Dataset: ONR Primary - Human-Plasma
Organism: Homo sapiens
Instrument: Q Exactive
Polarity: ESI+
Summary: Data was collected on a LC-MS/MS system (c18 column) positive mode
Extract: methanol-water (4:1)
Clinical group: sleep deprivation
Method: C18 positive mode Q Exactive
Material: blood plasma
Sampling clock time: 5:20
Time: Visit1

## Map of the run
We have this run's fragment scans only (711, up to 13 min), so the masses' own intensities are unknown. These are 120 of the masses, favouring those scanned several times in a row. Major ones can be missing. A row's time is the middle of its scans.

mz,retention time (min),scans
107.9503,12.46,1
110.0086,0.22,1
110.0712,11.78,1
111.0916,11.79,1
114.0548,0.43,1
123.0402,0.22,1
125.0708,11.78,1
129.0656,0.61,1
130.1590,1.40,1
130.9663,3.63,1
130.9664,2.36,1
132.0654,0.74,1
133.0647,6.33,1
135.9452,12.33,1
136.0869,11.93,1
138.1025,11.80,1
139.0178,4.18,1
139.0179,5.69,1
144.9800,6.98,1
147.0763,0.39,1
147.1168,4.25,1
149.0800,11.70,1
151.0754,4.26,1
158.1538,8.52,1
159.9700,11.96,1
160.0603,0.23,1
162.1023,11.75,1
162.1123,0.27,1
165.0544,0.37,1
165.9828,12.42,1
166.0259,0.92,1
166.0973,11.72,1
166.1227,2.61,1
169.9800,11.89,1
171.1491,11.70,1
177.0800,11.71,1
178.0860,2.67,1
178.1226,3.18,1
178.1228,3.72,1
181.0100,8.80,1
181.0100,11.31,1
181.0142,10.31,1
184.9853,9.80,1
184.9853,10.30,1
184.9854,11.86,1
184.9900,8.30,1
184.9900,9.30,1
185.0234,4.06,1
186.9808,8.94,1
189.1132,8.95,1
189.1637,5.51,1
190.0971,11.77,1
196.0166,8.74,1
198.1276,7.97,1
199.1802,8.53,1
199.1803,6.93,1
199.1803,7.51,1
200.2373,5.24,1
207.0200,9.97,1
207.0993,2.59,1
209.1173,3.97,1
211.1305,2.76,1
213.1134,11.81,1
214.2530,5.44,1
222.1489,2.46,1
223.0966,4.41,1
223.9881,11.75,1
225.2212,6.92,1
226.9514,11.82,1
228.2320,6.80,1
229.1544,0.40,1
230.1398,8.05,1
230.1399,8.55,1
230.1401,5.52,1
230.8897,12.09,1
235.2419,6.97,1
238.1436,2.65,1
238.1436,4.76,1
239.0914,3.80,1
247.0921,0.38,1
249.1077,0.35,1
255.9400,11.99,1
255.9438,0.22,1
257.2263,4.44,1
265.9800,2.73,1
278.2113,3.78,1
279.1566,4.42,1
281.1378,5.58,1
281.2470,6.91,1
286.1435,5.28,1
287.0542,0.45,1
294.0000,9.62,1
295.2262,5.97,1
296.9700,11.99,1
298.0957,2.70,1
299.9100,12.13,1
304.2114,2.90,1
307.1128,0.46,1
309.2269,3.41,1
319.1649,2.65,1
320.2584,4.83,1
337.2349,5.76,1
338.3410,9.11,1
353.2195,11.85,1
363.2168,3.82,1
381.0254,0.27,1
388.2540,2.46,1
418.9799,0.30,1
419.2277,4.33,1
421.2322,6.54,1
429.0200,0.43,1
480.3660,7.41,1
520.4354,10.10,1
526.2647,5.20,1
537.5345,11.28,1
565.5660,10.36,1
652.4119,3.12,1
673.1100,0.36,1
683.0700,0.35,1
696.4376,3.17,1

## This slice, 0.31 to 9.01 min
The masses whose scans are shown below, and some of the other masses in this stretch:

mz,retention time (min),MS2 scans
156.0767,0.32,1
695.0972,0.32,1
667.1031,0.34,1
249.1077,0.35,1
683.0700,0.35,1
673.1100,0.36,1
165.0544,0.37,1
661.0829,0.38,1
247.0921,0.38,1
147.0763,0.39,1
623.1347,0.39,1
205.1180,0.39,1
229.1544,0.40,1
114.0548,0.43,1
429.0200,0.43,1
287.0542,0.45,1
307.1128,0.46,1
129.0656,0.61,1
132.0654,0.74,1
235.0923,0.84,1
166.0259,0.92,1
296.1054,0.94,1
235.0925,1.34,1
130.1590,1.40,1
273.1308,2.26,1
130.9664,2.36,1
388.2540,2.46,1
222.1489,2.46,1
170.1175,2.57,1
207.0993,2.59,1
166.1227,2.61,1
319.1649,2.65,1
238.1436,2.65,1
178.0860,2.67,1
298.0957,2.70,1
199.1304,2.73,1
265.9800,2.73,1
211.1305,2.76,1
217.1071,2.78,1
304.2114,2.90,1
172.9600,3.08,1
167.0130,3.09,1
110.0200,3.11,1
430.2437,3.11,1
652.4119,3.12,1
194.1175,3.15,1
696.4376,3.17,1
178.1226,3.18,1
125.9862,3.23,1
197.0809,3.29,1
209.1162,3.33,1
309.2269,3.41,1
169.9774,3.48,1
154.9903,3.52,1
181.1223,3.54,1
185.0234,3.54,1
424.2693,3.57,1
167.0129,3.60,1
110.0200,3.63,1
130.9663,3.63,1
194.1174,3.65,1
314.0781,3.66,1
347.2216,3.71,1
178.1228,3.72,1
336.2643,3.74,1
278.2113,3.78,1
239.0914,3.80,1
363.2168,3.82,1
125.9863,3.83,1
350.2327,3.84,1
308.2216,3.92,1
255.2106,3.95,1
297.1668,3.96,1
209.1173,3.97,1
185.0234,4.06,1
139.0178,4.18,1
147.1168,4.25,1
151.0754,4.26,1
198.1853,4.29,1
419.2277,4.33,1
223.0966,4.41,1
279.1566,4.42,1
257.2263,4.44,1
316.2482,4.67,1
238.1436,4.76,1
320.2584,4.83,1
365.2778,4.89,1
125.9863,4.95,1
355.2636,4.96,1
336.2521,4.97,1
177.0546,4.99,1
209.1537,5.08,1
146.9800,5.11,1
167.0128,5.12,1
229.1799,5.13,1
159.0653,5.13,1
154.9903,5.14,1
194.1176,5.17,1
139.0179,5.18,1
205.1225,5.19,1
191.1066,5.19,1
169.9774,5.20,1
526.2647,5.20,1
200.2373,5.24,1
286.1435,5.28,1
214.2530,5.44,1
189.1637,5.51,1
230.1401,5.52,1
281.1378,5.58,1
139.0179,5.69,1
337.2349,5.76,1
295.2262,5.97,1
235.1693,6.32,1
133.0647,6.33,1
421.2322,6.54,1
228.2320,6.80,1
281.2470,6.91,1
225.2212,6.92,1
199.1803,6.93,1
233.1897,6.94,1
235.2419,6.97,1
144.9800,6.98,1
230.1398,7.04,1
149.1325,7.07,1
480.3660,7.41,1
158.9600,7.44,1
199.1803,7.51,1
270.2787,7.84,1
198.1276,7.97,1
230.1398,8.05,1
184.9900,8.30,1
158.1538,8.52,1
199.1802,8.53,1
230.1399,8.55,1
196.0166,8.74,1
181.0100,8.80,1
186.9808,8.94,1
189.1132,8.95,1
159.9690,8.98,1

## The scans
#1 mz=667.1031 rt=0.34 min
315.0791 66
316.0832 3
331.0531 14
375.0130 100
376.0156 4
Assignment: Candidate ion formulas, none certain: C30H23N2O16+, score 0.10. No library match.

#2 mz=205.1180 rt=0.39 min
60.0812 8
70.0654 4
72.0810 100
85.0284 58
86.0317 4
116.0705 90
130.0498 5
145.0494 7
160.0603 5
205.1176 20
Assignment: Tentative composition C8H17N2O4+. Confidence 0.71. Class: Carboxylic acids and derivatives.
Assigned peaks: m/z 60.0812 C3H10N+ | m/z 70.0654 C4H8N+ | m/z 72.0810 C4H10N+ | m/z 85.0284 C4H5O2+ | m/z 116.0705 C5H10NO2+ | m/z 130.0498 C5H8NO3+ | m/z 145.0494 C6H9O4+ | m/z 160.0603 C6H10NO4+ | m/z 205.1176 C8H17N2O4+ (precursor)

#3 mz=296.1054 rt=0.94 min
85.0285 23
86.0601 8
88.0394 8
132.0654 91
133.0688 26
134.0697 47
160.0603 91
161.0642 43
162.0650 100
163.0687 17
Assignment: Fragments with one fitting formula: 132.0654 C5H10NO3+, 88.0394 C3H6NO2+, 86.0601 C4H8NO+, 85.0285 C4H5O2+. No confident formula. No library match.

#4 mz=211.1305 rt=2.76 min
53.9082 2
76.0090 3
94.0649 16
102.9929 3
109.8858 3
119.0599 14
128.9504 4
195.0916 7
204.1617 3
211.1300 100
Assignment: No confident formula. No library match.

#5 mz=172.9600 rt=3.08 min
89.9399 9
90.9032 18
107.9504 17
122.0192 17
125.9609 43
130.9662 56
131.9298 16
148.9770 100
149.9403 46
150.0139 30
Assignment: Reads as inorganic or metal-containing ion. Confidence 0.80.

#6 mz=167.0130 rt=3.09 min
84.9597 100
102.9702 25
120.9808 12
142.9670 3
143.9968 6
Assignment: Reads as inorganic or metal-containing ion. Confidence 0.80.

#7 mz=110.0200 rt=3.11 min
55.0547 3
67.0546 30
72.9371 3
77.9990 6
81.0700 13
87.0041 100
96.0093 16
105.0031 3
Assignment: No confident formula. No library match.

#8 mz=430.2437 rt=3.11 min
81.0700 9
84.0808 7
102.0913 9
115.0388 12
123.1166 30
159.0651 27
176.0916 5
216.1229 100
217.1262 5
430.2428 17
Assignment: Likely COC(=O)CCC(=O)OCCN1C(C)(C)CC(OC(=O)CCC(=O)OC)CC1(C)C (C21H35NO8, [M+H]+). Confidence 0.78. Class: Carboxylic acids and derivatives.
Possible structures for C21H35NO8 [M+H]+ (probability): COC(=O)CCC(=O)OCCN1C(C)(C)CC(OC(=O)CCC(=O)OC)CC1(C)C (0.78) | none of these (0.22)
Assigned peaks: m/z 81.0700 C6H9+ | m/z 84.0808 C5H10N+ tetrahydropyridinium (piperidine type) | m/z 102.0913 C5H12NO+ | m/z 115.0388 C5H7O3+ from *C(=O)CCC(=O)OC | m/z 123.1166 C9H15+ | m/z 159.0651 C7H11O4+ from *CCOC(=O)CCC(=O)OC | m/z 176.0916 C7H14NO4+ | m/z 216.1229 C10H18NO4+ | m/z 430.2428 C21H36NO8+ (precursor)

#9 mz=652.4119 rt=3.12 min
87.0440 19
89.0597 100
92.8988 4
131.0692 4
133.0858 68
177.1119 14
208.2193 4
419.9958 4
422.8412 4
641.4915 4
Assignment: Likely HO-PEG14-OH, OCCOCCOCCOCCOCCOCCOCCOCCOCCOCCOCCOCCOCCOCCO (C28H58O15, [M+NH4]+). Confidence 0.85. Class: Organooxygen compounds.
Possible structures for C28H58O15 [M+NH4]+ (probability): HO-PEG14-OH, OCCOCCOCCOCCOCCOCCOCCOCCOCCOCCOCCOCCOCCOCCO (0.85) | none of these (0.15)
Assigned peaks: m/z 87.0440 C4H7O2+ | m/z 89.0597 C4H9O2+ from *CCOCCO | m/z 131.0692 C6H11O3+ | m/z 133.0858 C6H13O3+ from *CCOCCOCCO | m/z 177.1119 C8H17O4+ from *CCOCCOCCOCCO

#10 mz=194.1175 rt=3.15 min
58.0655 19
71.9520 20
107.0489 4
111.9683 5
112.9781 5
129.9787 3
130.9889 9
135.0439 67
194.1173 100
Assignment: Likely formula C11H16NO2 ([M]+, ion C11H16NO2+). Confidence 0.81.
Possible structures for C11H16NO2 [M]+ (probability): (4-carboxyphenyl)methyl-trimethylazanium, C[N+](C)(C)Cc1ccc(C(=O)O)cc1 (0.48) | (3-carboxyphenyl)methyl-trimethylazanium, C[N+](C)(C)Cc1cccc(C(=O)O)c1 (0.03) | none of these (0.49)
Assigned peaks: m/z 58.0655 C3H8N+ | m/z 107.0489 C7H7O+ | m/z 135.0439 C8H7O2+ | m/z 194.1173 C11H16NO2+ (precursor)

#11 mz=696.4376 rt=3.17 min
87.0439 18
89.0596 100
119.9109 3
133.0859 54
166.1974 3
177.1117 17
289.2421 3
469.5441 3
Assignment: Likely HO-PEG15-OH, OCCOCCOCCOCCOCCOCCOCCOCCOCCOCCOCCOCCOCCOCCOCCO (C30H62O16, [M+NH4]+). Confidence 0.89. Class: Organooxygen compounds.
Possible structures for C30H62O16 [M+NH4]+ (probability): HO-PEG15-OH, OCCOCCOCCOCCOCCOCCOCCOCCOCCOCCOCCOCCOCCOCCOCCO (0.89) | none of these (0.11)
Assigned peaks: m/z 87.0439 C4H7O2+ | m/z 89.0596 C4H9O2+ from *CCOCCO | m/z 133.0859 C6H13O3+ from *CCOCCOCCO | m/z 177.1117 C8H17O4+ from *CCOCCOCCOCCO

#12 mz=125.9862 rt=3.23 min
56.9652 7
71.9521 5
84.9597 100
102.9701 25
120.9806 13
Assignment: Reads as calcium adduct ion (CaC3H4NO2+). Confidence 0.65.

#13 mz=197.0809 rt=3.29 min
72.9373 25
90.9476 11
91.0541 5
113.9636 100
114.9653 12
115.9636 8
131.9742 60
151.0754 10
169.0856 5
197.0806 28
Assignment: Likely formula C10H12O4 ([M+H]+, ion C10H13O4+). Much of the strong signal is not assigned to this ion.

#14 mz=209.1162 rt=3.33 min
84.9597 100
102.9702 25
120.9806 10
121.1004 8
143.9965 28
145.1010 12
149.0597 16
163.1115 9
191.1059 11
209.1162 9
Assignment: Tentative composition C12H17O3+. This spectrum alone may not be enough to confirm it. Much of the strong signal is not assigned to this ion.

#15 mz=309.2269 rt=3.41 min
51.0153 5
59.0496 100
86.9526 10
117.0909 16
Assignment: Likely PPG (5), CC(O)COC(C)COC(C)COC(C)COC(C)CO (C15H32O6, [M+H]+). Confidence 0.80.
Possible structures for C15H32O6 [M+H]+ (probability): PPG (5), CC(O)COC(C)COC(C)COC(C)COC(C)CO (0.80) | CC(O)COC(C)COCC(C)OCC(C)OCC(C)O (0.06) | none of these (0.14)
Assigned peaks: m/z 59.0496 C3H7O+ | m/z 117.0909 C6H13O2+

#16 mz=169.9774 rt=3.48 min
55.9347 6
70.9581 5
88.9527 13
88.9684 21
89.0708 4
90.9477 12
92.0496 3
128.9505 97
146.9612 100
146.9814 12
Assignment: Reads as inorganic or metal-containing ion. Confidence 0.80.

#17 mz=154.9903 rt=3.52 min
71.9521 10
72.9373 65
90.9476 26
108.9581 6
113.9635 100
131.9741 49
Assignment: Reads as inorganic or metal-containing ion. Confidence 0.80.

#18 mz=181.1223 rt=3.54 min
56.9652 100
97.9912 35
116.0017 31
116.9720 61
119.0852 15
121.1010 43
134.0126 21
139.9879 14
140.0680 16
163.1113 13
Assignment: Ion formula C11H17O2+; adduct and structure open. Another ion of the same compound would help confirm this. Much of the strong signal is not assigned to this ion.

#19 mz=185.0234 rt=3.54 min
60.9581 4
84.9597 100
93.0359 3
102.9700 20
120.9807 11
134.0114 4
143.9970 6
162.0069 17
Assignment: Reads as calcium adduct ion (CaC5H9N2O3+). Confidence 0.93.

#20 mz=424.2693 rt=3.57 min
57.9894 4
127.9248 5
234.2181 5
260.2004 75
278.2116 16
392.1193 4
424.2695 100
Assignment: Tentative composition C23H38NO6+. Confidence 0.71.
Assigned peaks: m/z 260.2004 C17H26NO+ | m/z 278.2116 C17H28NO2+ | m/z 424.2695 C23H38NO6+ (precursor)

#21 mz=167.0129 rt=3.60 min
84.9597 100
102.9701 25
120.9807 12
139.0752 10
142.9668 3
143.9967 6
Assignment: Reads as inorganic or metal-containing ion. Confidence 0.80.

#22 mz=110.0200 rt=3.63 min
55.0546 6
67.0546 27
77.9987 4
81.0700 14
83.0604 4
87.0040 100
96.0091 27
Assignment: Reads as inorganic or metal-containing ion. This scan alone may not settle the call. Confidence 0.90.

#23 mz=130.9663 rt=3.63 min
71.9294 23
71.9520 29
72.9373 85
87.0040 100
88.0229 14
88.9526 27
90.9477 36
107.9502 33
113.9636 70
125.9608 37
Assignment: Reads as iron adduct ion (FeC2H5NO2+). Confidence 0.97.

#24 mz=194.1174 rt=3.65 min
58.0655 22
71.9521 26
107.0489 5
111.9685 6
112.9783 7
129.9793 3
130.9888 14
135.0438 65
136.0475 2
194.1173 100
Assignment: Likely formula C11H16NO2 ([M]+, ion C11H16NO2+). Confidence 0.81.
Possible structures for C11H16NO2 [M]+ (probability): (4-carboxyphenyl)methyl-trimethylazanium, C[N+](C)(C)Cc1ccc(C(=O)O)cc1 (0.48) | (3-carboxyphenyl)methyl-trimethylazanium, C[N+](C)(C)Cc1cccc(C(=O)O)c1 (0.03) | none of these (0.49)
Assigned peaks: m/z 58.0655 C3H8N+ | m/z 107.0489 C7H7O+ | m/z 135.0438 C8H7O2+ | m/z 194.1173 C11H16NO2+ (precursor)

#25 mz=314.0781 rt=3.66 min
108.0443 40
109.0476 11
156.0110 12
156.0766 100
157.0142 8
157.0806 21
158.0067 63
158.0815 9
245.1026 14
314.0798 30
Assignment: Fragments with one fitting formula: 156.0766 C6H10N3O2+, 108.0443 C6H6NO+. No confident formula. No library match.

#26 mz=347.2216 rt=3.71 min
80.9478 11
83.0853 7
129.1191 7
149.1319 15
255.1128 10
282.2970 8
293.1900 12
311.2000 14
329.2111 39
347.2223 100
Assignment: Likely formula C21H30O4 ([M+H]+, ion C21H31O4+). Confidence 0.70.
Possible structures (probability): Corticosterone, CC12CCC(=O)C=C1CCC1C2C(O)CC2(C)C(C(=O)CO)CCC12 as [M+H]+ (0.30) | Tetrahydrocortisone, CC12CCC(O)CC1CCC1C2C(=O)CC2(C)C1CCC2(O)C(=O)CO as [M+H-H2O]+ (0.08) | 6beta,11alpha-Dihydroxyprogesterone, CC(=O)C1CCC2C3CC(O)C4=CC(=O)CCC4(C)C3C(O)CC12C as [M+H]+ (0.07) | none of these (0.55)
Assigned peaks: m/z 83.0853 C6H11+ | m/z 149.1319 C11H17+ | m/z 293.1900 C21H25O+ | m/z 311.2000 C21H27O2+ | m/z 329.2111 C21H29O3+ | m/z 347.2223 C21H31O4+ (precursor)

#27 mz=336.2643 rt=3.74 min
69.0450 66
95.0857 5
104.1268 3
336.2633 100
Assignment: Tentative composition C19H34N3O2+. Confidence 0.59.
Possible structures for C19H33N3O2 [M+H]+ (probability): CCCC(CCO)CN=C(NCC)NCCOc1ccc(C)cc1 (0.12) | CCCC(CCO)CN=C(NCC)NCCOc1cccc(C)c1 (0.04) | CCNC(=NCC(CCO)CC(C)C)NCCOc1ccccc1 (0.04) | none of these (0.80)
Assigned peaks: m/z 69.0450 C3H5N2+ | m/z 95.0857 C7H11+ | m/z 336.2633 C19H34N3O2+ (precursor)

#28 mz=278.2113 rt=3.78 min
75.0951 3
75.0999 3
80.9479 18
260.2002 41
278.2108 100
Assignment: Likely formula C17H27NO2 ([M+H]+, ion C17H28NO2+). Confidence 0.74.
Possible structures for C17H27NO2 [M+H]+ (probability): CC1CC(O)C23CC4CN(C)CCC4C2C(=O)CC3C1 (0.09) | CC1CC2CC(=O)C3CCCN4CCCCC23C4(O)C1 (0.03) | none of these (0.88)
Assigned peaks: m/z 260.2002 C17H26NO+ | m/z 278.2108 C17H28NO2+ (precursor)

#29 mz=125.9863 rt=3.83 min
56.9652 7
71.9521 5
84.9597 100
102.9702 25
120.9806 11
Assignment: Reads as calcium adduct ion (CaC3H4NO2+). Confidence 0.65.

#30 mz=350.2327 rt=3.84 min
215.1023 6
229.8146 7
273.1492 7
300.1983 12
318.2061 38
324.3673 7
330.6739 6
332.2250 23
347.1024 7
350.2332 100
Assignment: Ion formula C20H32NO4+; adduct and structure open. This scan alone may not settle the call.

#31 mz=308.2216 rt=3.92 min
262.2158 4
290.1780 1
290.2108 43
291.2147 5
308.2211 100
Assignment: Ion formula C18H30NO3+; adduct and structure open. This scan alone may not settle the call. Confidence 0.97.
Possible structures for C18H29NO3 [M+H]+ (probability): O=C(O)CC1(CN2CC3(CCCCC3)CC2=O)CCCCC1 (0.14) | none of these (0.86)
Assigned peaks: m/z 262.2158 C17H28NO+ | m/z 290.2108 C18H28NO2+ | m/z 308.2211 C18H30NO3+ (precursor)

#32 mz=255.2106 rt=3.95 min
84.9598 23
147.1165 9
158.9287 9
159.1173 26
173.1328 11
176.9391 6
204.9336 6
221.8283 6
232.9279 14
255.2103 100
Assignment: Ion formula C19H27+; adduct and structure open. This scan alone may not settle the call.

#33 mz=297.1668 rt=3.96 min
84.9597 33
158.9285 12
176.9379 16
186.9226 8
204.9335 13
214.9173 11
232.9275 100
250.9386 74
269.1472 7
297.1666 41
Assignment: Reads as inorganic or metal-containing ion. Confidence 0.80.

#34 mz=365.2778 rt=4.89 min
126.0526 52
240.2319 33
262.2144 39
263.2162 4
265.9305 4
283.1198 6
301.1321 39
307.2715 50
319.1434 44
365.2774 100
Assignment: Likely Lauramidopropyl betaine, CCCCCCCCCCCC(=O)NCCC[N+](C)(C)CC(=O)[O-] or a close isomer (C19H38N2O3, [M+Na]+). Confidence 0.89.
Assigned peaks: m/z 126.0526 C4H9NNaO2+ | m/z 240.2319 C15H30NO+ | m/z 262.2144 C15H29NNaO+ | m/z 307.2715 C17H36N2NaO+ | m/z 365.2774 C19H38N2NaO3+ (precursor)

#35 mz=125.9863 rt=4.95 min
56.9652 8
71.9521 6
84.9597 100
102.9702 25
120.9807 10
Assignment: Reads as calcium adduct ion (CaC3H4NO2+). Confidence 0.65.

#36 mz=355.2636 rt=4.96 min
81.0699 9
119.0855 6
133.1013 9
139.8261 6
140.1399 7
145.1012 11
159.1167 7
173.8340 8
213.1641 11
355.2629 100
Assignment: Likely formula C24H38O4 ([M+H-2H2O]+, ion C24H35O2+). Confidence 0.82. Class: Steroids and steroid derivatives. This scan alone may not settle the call.
Assigned peaks: m/z 81.0699 C6H9+ | m/z 119.0855 C9H11+ | m/z 133.1013 C10H13+ | m/z 145.1012 C11H13+ | m/z 159.1167 C12H15+ | m/z 213.1641 C16H21+ | m/z 355.2629 C24H35O2+ (precursor)

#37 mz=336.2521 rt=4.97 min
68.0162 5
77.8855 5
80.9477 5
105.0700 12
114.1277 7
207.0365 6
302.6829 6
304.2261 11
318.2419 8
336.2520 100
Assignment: Tentative composition C20H34NO3+. This scan alone may not settle the call. Confidence 0.85.
Assigned peaks: m/z 105.0700 C8H9+ | m/z 114.1277 C7H16N+ | m/z 304.2261 C19H30NO2+ | m/z 318.2419 C20H32NO2+ | m/z 336.2520 C20H34NO3+ (precursor)

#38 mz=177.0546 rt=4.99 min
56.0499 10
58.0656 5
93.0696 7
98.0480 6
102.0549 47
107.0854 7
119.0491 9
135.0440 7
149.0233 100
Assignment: Likely formula C10H8O3 ([M+H]+, ion C10H9O3+). Confidence 0.81.
Possible structures (probability): phenyl prop-2-ynyl carbonate, C#CCOC(=O)Oc1ccccc1 as [M+H]+ (0.17) | Monoethyl phthalate, CCOC(=O)c1ccccc1C(=O)O as [M+H-H2O]+ (0.09) | 4-oxo-2,3-dihydrochromene-6-carbaldehyde, O=Cc1ccc2c(c1)C(=O)CCO2 as [M+H]+ (0.08) | none of these (0.66)
Assigned peaks: m/z 93.0696 C7H9+ | m/z 119.0491 C8H7O+ | m/z 135.0440 C8H7O2+ | m/z 149.0233 C8H5O3+

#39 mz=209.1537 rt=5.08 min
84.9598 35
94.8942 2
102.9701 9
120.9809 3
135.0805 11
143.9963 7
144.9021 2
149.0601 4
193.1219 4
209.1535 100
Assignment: Tentative composition C13H21O2+. This scan alone may not settle the call.

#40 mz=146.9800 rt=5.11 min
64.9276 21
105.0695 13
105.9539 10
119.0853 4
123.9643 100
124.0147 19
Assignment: Reads as inorganic or metal-containing ion. This scan alone may not settle the call. Confidence 0.74.

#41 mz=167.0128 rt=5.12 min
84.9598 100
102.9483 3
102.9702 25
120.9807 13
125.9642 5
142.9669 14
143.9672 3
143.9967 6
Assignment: Reads as inorganic or metal-containing ion. Confidence 0.80.

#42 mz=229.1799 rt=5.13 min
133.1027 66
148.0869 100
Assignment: Ion formula C13H25O3+; adduct and structure open. This scan alone may not settle the call.

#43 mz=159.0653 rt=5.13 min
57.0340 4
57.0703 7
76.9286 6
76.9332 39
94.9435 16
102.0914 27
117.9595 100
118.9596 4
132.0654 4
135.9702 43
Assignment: Reads as inorganic or metal-containing ion. Confidence 0.80.

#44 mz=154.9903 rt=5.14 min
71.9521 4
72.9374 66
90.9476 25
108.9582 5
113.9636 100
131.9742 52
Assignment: Reads as inorganic or metal-containing ion. Confidence 0.80.

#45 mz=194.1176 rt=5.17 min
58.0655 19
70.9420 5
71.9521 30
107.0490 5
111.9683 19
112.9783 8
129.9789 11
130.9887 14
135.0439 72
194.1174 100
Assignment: Likely formula C11H16NO2 ([M]+, ion C11H16NO2+). Confidence 0.81.
Possible structures for C11H16NO2 [M]+ (probability): (4-carboxyphenyl)methyl-trimethylazanium, C[N+](C)(C)Cc1ccc(C(=O)O)cc1 (0.48) | (3-carboxyphenyl)methyl-trimethylazanium, C[N+](C)(C)Cc1cccc(C(=O)O)c1 (0.03) | none of these (0.49)
Assigned peaks: m/z 58.0655 C3H8N+ | m/z 107.0490 C7H7O+ | m/z 135.0439 C8H7O2+ | m/z 194.1174 C11H16NO2+ (precursor)

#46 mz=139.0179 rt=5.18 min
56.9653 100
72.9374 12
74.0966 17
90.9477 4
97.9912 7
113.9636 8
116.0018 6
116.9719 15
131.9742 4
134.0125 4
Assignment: Reads as inorganic or metal-containing ion. Confidence 0.80.

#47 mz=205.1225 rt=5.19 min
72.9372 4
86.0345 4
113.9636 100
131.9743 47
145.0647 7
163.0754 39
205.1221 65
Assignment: Tentative composition C13H17O2+. Much of the strong signal is not assigned to this ion.

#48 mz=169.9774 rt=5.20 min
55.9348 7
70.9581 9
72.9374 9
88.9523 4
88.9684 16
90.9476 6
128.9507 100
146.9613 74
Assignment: Reads as inorganic or metal-containing ion. Confidence 0.80.

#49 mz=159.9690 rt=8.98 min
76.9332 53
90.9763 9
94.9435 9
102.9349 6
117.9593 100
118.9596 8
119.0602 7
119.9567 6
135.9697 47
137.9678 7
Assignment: Reads as inorganic or metal-containing ion. Confidence 0.80.

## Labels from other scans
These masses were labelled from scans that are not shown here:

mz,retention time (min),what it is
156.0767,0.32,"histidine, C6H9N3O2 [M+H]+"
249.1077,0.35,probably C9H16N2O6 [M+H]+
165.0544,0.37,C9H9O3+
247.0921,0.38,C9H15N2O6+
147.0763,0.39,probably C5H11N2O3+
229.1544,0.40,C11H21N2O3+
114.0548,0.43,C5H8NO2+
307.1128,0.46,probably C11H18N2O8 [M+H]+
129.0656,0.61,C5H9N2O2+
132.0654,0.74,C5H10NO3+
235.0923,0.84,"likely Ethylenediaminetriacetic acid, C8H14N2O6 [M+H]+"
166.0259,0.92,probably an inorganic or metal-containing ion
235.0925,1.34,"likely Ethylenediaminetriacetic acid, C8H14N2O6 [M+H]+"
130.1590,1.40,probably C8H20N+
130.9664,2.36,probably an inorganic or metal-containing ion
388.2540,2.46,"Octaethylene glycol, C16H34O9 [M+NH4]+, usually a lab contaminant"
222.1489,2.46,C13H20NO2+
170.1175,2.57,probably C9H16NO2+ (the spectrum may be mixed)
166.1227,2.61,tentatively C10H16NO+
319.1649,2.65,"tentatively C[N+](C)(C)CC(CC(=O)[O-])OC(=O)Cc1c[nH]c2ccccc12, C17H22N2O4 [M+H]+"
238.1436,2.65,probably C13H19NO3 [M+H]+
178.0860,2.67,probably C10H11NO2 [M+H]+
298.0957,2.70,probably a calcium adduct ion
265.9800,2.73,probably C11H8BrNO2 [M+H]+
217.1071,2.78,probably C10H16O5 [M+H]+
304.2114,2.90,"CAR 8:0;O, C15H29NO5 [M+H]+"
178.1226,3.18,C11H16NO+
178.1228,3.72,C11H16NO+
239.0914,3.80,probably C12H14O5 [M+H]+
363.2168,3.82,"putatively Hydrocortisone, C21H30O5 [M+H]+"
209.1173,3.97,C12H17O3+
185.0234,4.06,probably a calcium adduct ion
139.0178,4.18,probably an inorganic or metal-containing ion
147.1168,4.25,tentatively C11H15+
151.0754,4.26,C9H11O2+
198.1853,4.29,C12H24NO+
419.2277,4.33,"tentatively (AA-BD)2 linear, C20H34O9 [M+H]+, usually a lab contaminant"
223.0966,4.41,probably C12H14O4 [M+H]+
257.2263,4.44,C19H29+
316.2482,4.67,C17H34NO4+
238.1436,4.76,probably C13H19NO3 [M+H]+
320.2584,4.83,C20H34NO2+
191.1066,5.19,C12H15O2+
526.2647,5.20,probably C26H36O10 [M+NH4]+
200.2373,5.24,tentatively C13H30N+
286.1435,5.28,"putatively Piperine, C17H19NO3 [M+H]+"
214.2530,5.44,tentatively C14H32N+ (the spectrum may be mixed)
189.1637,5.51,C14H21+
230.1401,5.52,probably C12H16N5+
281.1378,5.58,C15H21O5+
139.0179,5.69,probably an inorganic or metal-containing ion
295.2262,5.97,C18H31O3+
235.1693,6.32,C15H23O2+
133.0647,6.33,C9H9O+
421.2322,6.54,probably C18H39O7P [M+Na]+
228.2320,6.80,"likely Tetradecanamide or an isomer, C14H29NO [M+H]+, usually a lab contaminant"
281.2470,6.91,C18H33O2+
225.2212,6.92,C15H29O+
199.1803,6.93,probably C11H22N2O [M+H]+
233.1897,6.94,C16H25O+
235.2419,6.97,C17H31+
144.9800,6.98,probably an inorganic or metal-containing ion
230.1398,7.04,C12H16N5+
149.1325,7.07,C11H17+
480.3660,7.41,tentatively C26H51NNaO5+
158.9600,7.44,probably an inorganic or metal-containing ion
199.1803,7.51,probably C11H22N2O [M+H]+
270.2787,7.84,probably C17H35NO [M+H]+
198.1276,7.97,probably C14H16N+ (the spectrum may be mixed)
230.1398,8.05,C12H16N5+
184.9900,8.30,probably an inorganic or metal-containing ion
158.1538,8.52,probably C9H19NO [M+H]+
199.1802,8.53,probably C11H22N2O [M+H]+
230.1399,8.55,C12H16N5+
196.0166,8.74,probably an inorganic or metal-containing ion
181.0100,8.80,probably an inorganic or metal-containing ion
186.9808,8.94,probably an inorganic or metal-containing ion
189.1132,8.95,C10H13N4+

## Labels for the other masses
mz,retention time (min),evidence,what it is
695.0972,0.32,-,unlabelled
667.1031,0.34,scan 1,unlabelled
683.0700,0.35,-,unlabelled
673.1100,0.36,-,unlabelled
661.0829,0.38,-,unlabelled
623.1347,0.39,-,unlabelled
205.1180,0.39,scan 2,tentatively C8H17N2O4+
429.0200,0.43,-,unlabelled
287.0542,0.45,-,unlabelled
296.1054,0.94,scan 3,unlabelled
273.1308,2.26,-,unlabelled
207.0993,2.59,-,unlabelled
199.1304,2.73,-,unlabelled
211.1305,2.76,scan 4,unlabelled
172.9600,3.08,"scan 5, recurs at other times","probably an inorganic or metal-containing ion (perhaps background, or a peak's tail)"
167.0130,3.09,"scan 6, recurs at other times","probably an inorganic or metal-containing ion (perhaps background, or a peak's tail)"
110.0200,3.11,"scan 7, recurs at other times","unlabelled (perhaps background, or a peak's tail)"
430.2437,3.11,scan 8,"likely COC(=O)CCC(=O)OCCN1C(C)(C)CC(OC(=O)CCC(=O)OC)CC1(C)C, C21H35NO8 [M+H]+, usually a lab contaminant"
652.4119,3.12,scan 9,"likely HO-PEG14-OH, C28H58O15 [M+NH4]+, usually a lab contaminant"
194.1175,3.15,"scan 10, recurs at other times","probably C11H16NO2 [M]+ (perhaps background, or a peak's tail)"
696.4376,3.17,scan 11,"likely HO-PEG15-OH, C30H62O16 [M+NH4]+, usually a lab contaminant"
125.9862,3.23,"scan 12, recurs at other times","probably a calcium adduct ion (perhaps background, or a peak's tail)"
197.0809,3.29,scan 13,probably C10H12O4 [M+H]+ (the spectrum may be mixed)
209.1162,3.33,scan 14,tentatively C12H17O3+ (the spectrum may be mixed)
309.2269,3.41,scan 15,"likely PPG (5), C15H32O6 [M+H]+, usually a lab contaminant"
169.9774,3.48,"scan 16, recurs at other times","probably an inorganic or metal-containing ion (perhaps background, or a peak's tail)"
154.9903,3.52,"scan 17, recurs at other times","probably an inorganic or metal-containing ion (perhaps background, or a peak's tail)"
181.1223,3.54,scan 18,probably C11H17O2+ (the spectrum may be mixed)
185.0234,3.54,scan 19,probably a calcium adduct ion
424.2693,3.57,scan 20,tentatively C23H38NO6+
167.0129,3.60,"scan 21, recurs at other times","probably an inorganic or metal-containing ion (perhaps background, or a peak's tail)"
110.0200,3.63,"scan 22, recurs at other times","probably an inorganic or metal-containing ion (perhaps background, or a peak's tail)"
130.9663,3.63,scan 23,probably an iron adduct ion
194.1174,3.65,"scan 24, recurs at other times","probably C11H16NO2 [M]+ (perhaps background, or a peak's tail)"
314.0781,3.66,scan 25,unlabelled
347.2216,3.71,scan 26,probably C21H30O4 [M+H]+
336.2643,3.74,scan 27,tentatively C19H34N3O2+
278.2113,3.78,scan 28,probably C17H27NO2 [M+H]+
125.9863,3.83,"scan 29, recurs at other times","probably a calcium adduct ion (perhaps background, or a peak's tail)"
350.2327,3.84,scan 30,probably C20H32NO4+
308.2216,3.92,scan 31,probably C18H30NO3+
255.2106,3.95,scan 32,probably C19H27+
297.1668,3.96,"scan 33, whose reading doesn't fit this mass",unlabelled
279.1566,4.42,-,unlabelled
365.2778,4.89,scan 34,"likely Lauramidopropyl betaine or an isomer, C19H38N2O3 [M+Na]+, usually a lab contaminant"
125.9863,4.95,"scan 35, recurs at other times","probably a calcium adduct ion (perhaps background, or a peak's tail)"
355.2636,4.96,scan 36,probably C24H38O4 [M+H-2H2O]+
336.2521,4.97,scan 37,tentatively C20H34NO3+
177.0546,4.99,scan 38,probably C10H8O3 [M+H]+
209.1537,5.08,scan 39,tentatively C13H21O2+
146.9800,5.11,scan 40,probably an inorganic or metal-containing ion
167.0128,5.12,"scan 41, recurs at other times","probably an inorganic or metal-containing ion (perhaps background, or a peak's tail)"
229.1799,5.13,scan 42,probably C13H25O3+
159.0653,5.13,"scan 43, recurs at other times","probably an inorganic or metal-containing ion (perhaps background, or a peak's tail)"
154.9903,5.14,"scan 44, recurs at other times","probably an inorganic or metal-containing ion (perhaps background, or a peak's tail)"
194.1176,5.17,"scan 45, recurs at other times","probably C11H16NO2 [M]+ (perhaps background, or a peak's tail)"
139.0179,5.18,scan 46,probably an inorganic or metal-containing ion
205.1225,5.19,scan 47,tentatively C13H17O2+ (the spectrum may be mixed)
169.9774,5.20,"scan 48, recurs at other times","probably an inorganic or metal-containing ion (perhaps background, or a peak's tail)"
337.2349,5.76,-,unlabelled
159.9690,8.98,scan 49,probably an inorganic or metal-containing ion